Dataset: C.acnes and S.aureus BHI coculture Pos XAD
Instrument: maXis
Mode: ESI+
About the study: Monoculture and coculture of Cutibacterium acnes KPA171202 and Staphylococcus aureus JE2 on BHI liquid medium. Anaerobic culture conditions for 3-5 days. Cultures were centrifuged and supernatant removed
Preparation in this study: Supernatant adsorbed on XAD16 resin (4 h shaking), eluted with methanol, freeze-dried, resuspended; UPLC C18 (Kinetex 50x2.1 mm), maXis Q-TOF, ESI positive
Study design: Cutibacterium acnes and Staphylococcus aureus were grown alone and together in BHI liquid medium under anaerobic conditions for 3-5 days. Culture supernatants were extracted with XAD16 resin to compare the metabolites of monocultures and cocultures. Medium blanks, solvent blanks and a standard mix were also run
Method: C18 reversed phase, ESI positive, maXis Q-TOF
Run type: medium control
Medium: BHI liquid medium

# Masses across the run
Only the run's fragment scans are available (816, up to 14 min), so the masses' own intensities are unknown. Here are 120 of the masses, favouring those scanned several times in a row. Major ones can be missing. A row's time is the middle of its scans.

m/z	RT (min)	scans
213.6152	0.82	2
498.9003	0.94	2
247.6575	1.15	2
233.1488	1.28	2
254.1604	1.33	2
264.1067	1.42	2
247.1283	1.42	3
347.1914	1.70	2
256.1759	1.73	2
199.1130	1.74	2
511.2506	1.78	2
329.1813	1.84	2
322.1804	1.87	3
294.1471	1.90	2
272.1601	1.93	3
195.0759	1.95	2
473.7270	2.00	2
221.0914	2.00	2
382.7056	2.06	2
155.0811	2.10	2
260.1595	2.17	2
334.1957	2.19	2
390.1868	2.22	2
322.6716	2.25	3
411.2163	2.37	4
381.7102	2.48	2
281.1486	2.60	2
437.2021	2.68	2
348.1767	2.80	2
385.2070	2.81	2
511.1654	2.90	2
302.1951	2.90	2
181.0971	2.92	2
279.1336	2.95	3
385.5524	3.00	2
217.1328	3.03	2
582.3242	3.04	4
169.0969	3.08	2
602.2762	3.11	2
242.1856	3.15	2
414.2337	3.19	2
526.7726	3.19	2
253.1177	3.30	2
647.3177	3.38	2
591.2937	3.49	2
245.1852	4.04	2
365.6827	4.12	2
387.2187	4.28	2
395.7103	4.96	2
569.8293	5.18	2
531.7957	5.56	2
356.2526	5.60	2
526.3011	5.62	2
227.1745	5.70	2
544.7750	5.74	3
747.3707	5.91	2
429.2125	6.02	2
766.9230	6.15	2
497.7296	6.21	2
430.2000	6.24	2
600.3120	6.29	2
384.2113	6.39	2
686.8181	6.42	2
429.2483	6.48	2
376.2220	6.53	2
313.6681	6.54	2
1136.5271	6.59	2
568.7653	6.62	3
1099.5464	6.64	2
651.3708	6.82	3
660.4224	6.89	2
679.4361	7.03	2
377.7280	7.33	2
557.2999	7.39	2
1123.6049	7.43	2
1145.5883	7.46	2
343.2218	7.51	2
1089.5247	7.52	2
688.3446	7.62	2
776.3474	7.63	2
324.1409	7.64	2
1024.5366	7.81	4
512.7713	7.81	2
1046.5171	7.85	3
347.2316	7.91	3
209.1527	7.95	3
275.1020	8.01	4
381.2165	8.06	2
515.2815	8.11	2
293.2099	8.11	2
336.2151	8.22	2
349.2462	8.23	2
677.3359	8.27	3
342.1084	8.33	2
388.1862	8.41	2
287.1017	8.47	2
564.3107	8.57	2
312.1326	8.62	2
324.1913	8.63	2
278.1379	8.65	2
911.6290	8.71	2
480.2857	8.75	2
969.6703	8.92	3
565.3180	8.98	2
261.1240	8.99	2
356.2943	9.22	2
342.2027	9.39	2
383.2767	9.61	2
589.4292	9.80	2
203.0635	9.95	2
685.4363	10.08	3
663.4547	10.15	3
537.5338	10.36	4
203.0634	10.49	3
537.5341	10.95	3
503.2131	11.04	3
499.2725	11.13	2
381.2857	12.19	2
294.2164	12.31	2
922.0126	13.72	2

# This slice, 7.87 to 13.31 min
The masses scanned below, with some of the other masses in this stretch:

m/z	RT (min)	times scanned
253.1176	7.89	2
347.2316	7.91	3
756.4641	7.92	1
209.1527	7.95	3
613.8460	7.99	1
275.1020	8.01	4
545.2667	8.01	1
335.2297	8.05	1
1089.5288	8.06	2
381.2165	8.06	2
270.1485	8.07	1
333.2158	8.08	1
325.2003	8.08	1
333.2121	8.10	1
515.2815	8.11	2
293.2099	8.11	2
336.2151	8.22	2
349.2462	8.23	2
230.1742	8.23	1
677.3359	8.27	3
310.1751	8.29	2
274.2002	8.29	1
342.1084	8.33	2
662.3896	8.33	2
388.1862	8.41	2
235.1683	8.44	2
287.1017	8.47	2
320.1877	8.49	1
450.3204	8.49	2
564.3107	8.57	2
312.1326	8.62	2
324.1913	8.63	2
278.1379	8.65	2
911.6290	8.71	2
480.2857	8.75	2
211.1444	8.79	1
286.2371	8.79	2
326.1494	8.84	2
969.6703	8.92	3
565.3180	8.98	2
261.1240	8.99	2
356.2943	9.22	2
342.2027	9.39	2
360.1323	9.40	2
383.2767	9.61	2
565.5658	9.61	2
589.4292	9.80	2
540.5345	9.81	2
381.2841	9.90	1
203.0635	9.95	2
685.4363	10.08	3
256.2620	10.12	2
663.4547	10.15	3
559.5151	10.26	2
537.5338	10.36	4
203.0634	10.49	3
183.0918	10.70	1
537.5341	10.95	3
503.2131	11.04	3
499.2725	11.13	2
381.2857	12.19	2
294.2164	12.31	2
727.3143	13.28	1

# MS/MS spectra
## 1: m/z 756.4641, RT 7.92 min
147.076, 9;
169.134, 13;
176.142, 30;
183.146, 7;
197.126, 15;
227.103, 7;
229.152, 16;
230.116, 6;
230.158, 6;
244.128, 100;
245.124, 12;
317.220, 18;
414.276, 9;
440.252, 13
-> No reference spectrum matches. No confident formula. By mass alone: 169.134 C9H17N2O+, 147.076 C5H11N2O3+.

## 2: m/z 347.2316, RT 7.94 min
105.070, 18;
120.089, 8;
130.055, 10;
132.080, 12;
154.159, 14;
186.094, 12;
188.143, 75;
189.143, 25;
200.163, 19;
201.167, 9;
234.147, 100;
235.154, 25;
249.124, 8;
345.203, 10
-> Likely formula C20H30N2O3 ([M+H]+, ion C20H31N2O3+). Class: Carboxylic acids and derivatives. This scan alone may not settle the call.
Possible structures for C20H30N2O3 [M+H]+ (probability): CC(C)CC(NC(Cc1ccccc1)C(=O)N1CCCCC1)C(=O)O (in silico): 0.10 | other: 0.90
Peaks: 105.070 C8H9+ | 132.080 C9H10N+ | 154.159 C10H20N+ | 188.143 C13H18N+ | 200.163 C11H22NO2+ | 234.147 C14H20NO2+

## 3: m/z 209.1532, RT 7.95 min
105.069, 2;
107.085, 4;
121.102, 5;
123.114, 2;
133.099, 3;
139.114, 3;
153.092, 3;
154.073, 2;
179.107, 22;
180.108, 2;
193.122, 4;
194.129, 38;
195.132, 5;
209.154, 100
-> Likely formula C13H20O2 ([M+H]+, ion C13H21O2+). This scan alone may not settle the call.
Peaks: 105.069 C8H9+ | 107.085 C8H11+ | 193.122 C12H17O2+ (CH4 lost) | 194.129 C12H18O2+• | 209.154 precursor

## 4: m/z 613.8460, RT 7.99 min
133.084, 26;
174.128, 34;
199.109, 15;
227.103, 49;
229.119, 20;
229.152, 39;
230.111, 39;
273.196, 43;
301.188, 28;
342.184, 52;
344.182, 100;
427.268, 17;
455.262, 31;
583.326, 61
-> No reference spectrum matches. No confident formula. By mass alone: 174.128 C12H16N+.

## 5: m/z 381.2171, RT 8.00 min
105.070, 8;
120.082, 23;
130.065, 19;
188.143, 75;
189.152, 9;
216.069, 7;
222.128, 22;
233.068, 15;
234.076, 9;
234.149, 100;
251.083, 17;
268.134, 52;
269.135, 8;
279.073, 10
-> Likely formula C23H28N2O3 ([M+H]+, ion C23H29N2O3+).
Peaks: 105.070 C8H9+ | 130.065 C9H8N+ | 188.143 C13H18N+ | 222.128 C16H16N+ | 234.149 C14H20NO2+ | 268.134 C17H18NO2+

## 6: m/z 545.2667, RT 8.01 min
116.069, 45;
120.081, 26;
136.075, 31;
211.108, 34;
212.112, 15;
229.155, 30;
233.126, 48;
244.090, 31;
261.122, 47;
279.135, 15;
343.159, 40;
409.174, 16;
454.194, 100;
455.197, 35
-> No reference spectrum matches. No confident formula. By mass alone: 120.081 C8H10N+, 116.069 C5H10NO2+. Possible markers: 120.081 (phenylalanine immonium).

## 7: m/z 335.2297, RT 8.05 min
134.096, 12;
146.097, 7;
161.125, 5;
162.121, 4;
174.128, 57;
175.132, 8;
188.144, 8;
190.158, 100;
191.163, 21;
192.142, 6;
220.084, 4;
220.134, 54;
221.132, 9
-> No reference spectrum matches. No confident formula. By mass alone: 134.096 C9H12N+.

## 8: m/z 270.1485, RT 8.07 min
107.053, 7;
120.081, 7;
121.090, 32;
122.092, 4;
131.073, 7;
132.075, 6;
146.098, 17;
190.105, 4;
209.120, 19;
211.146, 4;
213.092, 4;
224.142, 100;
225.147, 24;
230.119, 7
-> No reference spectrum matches. No confident formula. Precursor loses CH2O2 to 224.142. By mass alone: 120.081 C8H10N+.

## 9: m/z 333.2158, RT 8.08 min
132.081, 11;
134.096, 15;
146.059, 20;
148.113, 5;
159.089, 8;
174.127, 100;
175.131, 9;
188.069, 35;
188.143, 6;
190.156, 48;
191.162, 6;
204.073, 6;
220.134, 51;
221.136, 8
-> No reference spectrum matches. Ranked ion formulas (unconfirmed): C19H29N2O3+ 0.39. By mass alone: 174.127 C12H16N+, 134.096 C9H12N+.

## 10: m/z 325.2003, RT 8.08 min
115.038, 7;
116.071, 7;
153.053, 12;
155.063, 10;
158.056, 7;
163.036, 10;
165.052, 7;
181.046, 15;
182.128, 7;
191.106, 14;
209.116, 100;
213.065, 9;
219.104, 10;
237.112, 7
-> Likely formula C18H28O5 ([M+H]+, ion C18H29O5+). This scan alone may not settle the call.
Peaks: 115.038 C5H7O3+ | 191.106 C12H15O2+ | 209.116 C12H17O3+ | 237.112 C13H17O4+ (C5H12O lost)

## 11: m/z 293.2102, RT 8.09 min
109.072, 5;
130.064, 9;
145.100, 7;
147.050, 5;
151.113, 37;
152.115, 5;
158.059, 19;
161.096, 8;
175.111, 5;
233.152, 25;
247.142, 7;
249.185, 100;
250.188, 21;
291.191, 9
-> Likely formula C18H28O3 ([M+H]+, ion C18H29O3+).
Peaks: 145.100 C11H13+ | 161.096 C11H13O+ | 175.111 C12H15O+ | 233.152 C15H21O2+ (C3H8O lost) | 249.185 C16H25O2+ (C2H4O lost)

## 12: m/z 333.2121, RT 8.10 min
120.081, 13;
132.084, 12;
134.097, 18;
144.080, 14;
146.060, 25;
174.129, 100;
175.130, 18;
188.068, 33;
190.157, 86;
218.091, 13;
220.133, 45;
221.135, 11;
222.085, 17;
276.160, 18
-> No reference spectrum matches. No confident formula. By mass alone: 134.097 C9H12N+, 120.081 C8H10N+.

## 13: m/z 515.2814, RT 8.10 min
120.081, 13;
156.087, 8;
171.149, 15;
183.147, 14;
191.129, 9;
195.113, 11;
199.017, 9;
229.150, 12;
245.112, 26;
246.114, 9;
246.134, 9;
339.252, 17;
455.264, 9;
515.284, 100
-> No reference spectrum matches. No confident formula. By mass alone: 171.149 C9H19N2O+, 120.081 C8H10N+. Possible markers: 120.081 (phenylalanine immonium).

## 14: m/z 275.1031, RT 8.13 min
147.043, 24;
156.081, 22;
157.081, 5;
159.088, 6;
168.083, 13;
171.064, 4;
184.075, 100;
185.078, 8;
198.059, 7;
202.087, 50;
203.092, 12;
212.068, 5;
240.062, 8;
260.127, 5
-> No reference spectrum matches. Ranked ion formulas (unconfirmed): C14H15N2O4+ 0.15. By mass alone: 156.081 C11H10N+.

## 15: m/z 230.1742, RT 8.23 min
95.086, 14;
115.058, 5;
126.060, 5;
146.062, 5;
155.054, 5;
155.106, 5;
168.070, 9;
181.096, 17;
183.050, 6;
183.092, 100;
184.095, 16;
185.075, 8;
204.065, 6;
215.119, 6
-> Tentative composition C12H24NO3+. Much of the strong signal is not assigned to this ion.

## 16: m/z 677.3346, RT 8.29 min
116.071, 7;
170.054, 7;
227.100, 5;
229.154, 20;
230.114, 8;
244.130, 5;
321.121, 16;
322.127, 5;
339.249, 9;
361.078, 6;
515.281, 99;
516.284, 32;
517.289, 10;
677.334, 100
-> Likely formula C30H54O15 ([M+Na]+, ion C30H54NaO15+). This scan alone may not settle the call.
Peaks: 229.154 C14H22NaO+ | 339.249 C18H36NaO4+ | 361.078 C14H17O11+ | 515.281 C24H44NaO10+ | 677.334 precursor

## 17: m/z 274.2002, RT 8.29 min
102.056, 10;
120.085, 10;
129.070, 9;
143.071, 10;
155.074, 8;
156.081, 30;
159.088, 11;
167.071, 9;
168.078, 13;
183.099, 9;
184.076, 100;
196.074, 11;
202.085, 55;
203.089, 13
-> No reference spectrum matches. No confident formula. By mass alone: 143.071 C7H11O3+.

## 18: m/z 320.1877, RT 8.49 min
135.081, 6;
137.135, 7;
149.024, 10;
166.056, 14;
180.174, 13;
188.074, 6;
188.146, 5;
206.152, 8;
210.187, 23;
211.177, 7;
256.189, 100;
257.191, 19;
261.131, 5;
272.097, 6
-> Likely formula C15H29NO4S ([M+H]+, ion C15H30NO4S+). Class: Carboxylic acids and derivatives.
Possible structures for C15H29NO4S [M+H]+ (probability): 2-(decanoylamino)-4-methylsulfinylbutanoic acid, CCCCCCCCCC(=O)NC(CCS(C)=O)C(=O)O (in silico): 0.13 | other: 0.87
Peaks: 135.081 C9H11O+ | 180.174 C12H22N+ | 188.074 C8H14NO2S+ | 188.146 C10H22NS+ | 256.189 C14H26NO3+ (CH4OS lost)

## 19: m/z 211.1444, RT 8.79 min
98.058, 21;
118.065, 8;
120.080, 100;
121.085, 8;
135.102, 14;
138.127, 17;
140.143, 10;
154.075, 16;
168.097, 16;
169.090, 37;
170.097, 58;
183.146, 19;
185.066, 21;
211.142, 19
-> Composition C11H19N2O2+; not identified further.

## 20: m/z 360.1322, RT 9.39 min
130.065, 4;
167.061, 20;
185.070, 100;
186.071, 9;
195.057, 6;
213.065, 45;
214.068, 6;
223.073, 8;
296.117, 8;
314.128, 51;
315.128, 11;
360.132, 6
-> Likely O=C(NC(Cc1ccccc1)C(=O)O)c1nccc2c1[nH]c1ccccc12 (C21H17N3O3, [M+H]+). Class: Carboxylic acids and derivatives.
Possible structures for C21H17N3O3 [M+H]+ (probability): O=C(NC(Cc1ccccc1)C(=O)O)c1nccc2c1[nH]c1ccccc12: 0.72 | other: 0.28
Peaks: 130.065 C9H8N+ | 167.061 C11H7N2+ | 185.070 C11H9N2O+ | 213.065 C12H9N2O2+ | 296.117 C20H14N3+ (CH2O2 + H2O lost) | 314.128 C20H16N3O+ (CH2O2 lost) | 360.132 precursor

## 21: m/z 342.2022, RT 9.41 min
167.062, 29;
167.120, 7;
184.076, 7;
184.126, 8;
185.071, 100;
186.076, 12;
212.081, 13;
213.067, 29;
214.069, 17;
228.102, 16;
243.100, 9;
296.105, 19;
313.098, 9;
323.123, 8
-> Composition C19H29NNaO3+; not identified further. Another ion of the same compound would help confirm this. Much of the strong signal is not assigned to this ion.

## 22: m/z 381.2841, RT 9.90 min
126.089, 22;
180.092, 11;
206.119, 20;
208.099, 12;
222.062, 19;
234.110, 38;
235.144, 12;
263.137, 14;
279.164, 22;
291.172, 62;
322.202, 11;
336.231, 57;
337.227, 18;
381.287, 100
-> Tentative composition C20H37N4O3+. This scan alone may not settle the call.

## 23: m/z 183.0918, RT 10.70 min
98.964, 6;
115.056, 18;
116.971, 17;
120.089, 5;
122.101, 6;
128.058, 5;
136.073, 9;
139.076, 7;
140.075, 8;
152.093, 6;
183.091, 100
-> Tentative composition C12H11N2+. This scan alone may not settle the call.

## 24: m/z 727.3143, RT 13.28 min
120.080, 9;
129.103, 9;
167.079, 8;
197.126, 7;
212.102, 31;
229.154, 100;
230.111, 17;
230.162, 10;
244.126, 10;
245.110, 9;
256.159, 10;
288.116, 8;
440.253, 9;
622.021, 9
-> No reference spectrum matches. No confident formula. By mass alone: 120.080 C8H10N+.

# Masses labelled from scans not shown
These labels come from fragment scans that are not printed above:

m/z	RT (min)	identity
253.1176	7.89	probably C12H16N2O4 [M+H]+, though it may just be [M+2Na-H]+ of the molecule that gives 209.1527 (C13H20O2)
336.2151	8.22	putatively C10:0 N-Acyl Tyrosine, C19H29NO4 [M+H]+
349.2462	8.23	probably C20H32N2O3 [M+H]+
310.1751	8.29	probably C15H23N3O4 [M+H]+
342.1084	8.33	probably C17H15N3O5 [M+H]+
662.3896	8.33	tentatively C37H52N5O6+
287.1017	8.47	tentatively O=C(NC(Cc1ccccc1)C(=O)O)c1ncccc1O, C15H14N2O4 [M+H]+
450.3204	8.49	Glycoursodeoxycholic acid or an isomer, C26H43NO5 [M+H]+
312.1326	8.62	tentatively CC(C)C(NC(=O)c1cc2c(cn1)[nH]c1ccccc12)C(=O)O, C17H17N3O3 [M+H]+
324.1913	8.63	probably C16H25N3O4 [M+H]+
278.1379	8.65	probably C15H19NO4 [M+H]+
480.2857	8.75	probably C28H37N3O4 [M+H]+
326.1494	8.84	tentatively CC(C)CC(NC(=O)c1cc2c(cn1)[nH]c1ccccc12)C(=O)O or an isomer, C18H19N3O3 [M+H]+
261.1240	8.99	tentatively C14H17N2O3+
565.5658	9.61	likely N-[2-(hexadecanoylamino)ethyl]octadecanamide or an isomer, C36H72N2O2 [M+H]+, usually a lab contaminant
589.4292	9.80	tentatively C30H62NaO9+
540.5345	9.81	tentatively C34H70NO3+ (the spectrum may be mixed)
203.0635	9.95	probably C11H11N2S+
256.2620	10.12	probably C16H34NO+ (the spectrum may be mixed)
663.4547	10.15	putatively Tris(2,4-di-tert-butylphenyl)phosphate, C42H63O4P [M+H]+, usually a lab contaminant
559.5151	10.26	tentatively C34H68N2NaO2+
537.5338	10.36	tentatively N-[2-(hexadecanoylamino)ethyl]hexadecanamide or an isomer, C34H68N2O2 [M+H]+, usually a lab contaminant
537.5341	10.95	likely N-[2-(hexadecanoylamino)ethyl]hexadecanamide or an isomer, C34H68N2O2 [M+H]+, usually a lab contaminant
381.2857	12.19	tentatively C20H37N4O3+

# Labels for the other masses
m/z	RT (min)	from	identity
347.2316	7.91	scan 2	probably C20H30N2O3 [M+H]+
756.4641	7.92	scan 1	unlabelled
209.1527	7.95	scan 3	probably C13H20O2 [M+H]+
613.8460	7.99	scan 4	unlabelled
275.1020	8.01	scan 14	unlabelled
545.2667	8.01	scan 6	unlabelled
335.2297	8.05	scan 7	unlabelled
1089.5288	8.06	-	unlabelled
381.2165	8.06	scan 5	probably C23H28N2O3 [M+H]+
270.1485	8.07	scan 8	unlabelled
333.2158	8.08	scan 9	unlabelled
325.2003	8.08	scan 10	probably C18H28O5 [M+H]+
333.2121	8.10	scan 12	unlabelled
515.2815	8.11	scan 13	unlabelled
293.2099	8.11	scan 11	probably C18H28O3 [M+H]+
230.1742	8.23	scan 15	tentatively C12H24NO3+ (the spectrum may be mixed)
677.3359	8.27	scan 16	probably C30H54O15 [M+Na]+
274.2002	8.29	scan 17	unlabelled
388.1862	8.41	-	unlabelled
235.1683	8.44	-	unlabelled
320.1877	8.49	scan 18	probably C15H29NO4S [M+H]+
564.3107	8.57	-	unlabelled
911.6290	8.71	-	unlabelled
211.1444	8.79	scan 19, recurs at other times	probably C11H19N2O2+ (perhaps background, or a peak's tail)
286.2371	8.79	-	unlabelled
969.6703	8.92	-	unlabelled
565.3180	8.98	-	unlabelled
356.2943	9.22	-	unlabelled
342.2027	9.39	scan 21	probably C19H29NNaO3+ (the spectrum may be mixed)
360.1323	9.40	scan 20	likely O=C(NC(Cc1ccccc1)C(=O)O)c1nccc2c1[nH]c1ccccc12, C21H17N3O3 [M+H]+
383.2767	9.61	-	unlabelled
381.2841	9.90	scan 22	tentatively C20H37N4O3+
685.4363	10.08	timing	probably [M+Na]+ of the molecule that gives 663.4547 (putatively Tris(2,4-di-tert-butylphenyl)phosphate), usually a lab contaminant
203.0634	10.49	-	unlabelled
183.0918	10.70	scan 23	tentatively C12H11N2+
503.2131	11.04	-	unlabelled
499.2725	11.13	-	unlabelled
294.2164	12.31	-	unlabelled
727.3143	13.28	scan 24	unlabelled

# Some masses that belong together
- At 10.15 min, 2 masses probably come from one molecule, putatively Tris(2,4-di-tert-butylphenyl)phosphate (C42H63O4P), usually a lab contaminant: 663.4547 [M+H]+ and 685.4363 [M+Na]+.